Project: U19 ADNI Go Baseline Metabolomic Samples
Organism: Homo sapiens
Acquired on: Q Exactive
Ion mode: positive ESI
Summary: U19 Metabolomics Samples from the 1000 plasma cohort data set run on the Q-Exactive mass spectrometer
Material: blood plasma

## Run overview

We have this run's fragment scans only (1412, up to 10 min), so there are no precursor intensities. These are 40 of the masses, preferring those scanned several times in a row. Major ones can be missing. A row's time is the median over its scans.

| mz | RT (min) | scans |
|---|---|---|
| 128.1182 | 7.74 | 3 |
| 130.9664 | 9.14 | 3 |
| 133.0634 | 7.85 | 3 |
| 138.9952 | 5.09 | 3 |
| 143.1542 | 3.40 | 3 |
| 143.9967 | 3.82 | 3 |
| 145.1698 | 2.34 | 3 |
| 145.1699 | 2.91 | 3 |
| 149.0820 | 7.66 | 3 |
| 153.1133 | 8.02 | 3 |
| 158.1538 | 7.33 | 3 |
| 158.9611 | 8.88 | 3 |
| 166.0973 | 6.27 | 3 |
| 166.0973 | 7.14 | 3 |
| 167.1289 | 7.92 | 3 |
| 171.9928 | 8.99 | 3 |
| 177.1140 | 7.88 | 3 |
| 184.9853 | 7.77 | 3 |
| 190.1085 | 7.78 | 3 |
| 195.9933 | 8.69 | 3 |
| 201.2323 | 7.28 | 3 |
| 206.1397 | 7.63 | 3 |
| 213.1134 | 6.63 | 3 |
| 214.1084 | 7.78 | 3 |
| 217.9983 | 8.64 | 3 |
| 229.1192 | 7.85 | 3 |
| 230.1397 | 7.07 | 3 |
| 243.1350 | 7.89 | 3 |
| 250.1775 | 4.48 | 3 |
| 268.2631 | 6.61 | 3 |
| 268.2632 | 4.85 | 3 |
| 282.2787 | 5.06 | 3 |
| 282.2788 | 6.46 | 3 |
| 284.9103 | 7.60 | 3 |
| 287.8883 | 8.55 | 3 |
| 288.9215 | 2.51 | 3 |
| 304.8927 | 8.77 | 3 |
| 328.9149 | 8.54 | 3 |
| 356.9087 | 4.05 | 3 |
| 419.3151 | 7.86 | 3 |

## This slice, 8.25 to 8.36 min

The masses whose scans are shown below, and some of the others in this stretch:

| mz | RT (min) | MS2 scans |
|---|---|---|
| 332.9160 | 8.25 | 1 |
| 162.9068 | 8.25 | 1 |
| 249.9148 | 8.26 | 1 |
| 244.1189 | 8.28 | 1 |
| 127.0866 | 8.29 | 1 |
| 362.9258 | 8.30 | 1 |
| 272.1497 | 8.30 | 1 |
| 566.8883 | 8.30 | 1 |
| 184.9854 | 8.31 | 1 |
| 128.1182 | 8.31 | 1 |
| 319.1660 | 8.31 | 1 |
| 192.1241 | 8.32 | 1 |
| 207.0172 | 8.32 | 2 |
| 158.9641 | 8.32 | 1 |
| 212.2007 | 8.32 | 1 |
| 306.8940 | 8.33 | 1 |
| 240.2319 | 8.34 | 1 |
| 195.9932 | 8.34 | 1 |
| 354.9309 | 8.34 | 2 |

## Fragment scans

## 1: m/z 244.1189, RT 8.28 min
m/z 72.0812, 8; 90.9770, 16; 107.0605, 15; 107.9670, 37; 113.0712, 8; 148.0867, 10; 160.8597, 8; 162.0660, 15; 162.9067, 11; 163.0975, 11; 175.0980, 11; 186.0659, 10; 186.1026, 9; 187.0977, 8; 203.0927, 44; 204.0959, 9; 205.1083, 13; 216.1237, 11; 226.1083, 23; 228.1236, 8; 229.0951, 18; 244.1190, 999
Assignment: Losses from the precursor: H2O to 226.1083, CO to 216.1237. By mass alone: 162.0660 C8H8N3O+, 148.0867 C8H10N3+, 113.0712 C5H9N2O+, 107.0605 C6H7N2+, 72.0812 C4H10N+.

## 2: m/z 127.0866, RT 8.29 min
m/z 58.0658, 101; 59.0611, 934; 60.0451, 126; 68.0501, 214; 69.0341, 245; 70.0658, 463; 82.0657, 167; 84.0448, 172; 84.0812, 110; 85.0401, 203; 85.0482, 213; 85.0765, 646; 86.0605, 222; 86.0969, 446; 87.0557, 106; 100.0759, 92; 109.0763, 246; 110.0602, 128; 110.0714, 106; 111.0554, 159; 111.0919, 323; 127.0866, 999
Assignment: Ion C6H11N2O+, likely [M+H]+ of C6H10N2O; structure open.
Peak formulas, by exact mass: 58.0658: C3H8N+ loss of C3H3NO; 59.0611: C2H7N2+ loss of C4H4O; 60.0451: C2H6NO+ loss of C4H5N; 68.0501: C4H6N+ loss of C2H5NO; 69.0341: C4H5O+ loss of C2H6N2; 70.0658: C4H8N+ loss of C2H3NO; 82.0657: C5H8N+ loss of CH3NO; 84.0448: C4H6NO+ loss of C2H5N; 84.0812: C5H10N+ loss of HNCO; 85.0401: C3H5N2O+ loss of C3H6; 85.0765: C4H9N2+ loss of C2H2O; 86.0605: C4H8NO+ loss of C2H3N; 87.0557: C3H7N2O+ loss of C3H4; 100.0759: C5H10NO+ loss of HCN; 109.0763: C6H9N2+ loss of H2O; 110.0602: C6H8NO+ loss of NH3; 111.0554: C5H7N2O+ loss of CH4; 127.0866: C6H11N2O+ (precursor)

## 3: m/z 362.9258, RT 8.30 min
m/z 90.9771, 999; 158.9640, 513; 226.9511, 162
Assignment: Reads as salt cluster ion.

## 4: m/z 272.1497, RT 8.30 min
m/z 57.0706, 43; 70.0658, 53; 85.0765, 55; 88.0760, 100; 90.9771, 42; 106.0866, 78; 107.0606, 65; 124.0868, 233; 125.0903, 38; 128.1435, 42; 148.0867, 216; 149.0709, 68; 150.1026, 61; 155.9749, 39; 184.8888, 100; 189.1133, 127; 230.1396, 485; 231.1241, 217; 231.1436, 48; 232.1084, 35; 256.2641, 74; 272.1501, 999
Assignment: Losses from the precursor: C2H2O to 230.1396. By mass alone: 150.1026 C8H12N3+, 148.0867 C8H10N3+, 128.1435 C8H18N+, 124.0868 C6H10N3+, 107.0606 C6H7N2+, 106.0866 C4H12NO2+, 88.0760 C4H10NO+, 85.0765 C4H9N2+.

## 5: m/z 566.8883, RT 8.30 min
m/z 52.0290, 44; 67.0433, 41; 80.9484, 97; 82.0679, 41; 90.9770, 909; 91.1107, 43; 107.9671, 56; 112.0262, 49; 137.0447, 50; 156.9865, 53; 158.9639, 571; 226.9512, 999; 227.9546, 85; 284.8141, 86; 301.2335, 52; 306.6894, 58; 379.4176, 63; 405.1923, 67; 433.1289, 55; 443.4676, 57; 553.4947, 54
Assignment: Reads as salt cluster ion.

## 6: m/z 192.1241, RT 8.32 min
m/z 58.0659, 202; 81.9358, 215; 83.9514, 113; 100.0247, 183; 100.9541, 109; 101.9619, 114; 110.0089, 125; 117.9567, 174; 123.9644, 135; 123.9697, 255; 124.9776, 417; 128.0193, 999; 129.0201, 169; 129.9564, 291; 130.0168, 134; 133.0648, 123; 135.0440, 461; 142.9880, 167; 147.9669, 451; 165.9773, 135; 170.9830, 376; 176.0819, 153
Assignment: Composition C9H14N5+; not identified further. This scan alone may not settle the call. Much of the strong signal is not assigned to this ion.

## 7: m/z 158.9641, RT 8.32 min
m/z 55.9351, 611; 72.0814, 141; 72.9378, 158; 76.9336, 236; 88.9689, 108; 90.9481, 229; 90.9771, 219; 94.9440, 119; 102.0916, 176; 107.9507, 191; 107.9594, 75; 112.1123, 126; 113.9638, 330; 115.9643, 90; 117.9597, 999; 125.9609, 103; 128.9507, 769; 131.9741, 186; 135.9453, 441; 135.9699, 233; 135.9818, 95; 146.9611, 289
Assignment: Reads as salt cluster ion.

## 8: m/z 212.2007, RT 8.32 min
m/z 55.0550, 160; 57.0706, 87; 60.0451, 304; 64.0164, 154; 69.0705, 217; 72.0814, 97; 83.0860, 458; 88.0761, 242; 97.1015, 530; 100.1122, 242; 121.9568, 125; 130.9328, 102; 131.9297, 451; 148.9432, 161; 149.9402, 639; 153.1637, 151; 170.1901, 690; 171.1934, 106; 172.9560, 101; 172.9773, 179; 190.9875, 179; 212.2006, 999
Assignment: Ion C13H26NO+, likely [M+H]+ of C13H25NO; structure open.
Peak formulas, by exact mass: 55.0550: C4H7+; 57.0706: C4H9+; 60.0451: C2H6NO+; 69.0705: C5H9+; 72.0814: C4H10N+; 83.0860: C6H11+; 88.0761: C4H10NO+; 97.1015: C7H13+; 100.1122: C6H14N+; 153.1637: C11H21+ loss of C2H5NO; 170.1901: C11H24N+ loss of C2H2O; 212.2006: C13H26NO+ (precursor)

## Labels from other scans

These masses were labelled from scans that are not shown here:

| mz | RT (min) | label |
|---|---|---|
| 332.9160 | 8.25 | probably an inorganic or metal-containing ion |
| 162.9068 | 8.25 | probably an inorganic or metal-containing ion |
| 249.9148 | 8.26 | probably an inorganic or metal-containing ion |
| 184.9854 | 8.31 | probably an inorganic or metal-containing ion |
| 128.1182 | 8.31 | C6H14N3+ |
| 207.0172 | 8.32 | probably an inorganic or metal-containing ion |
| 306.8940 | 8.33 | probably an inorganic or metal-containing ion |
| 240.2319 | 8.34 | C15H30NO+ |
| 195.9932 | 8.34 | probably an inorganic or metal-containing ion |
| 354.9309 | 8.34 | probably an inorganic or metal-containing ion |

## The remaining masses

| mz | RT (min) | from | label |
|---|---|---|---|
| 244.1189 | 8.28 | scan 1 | no label |
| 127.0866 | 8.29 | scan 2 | probably C6H10N2O [M+H]+ |
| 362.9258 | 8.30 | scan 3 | probably a salt cluster ion |
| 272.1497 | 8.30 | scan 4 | no label |
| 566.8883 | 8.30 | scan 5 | probably a salt cluster ion |
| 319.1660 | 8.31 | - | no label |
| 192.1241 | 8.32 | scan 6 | probably C9H14N5+ (the spectrum may be mixed) |
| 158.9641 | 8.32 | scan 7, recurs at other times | probably a salt cluster ion (perhaps background, or a peak's tail) |
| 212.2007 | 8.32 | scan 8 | probably C13H25NO [M+H]+ |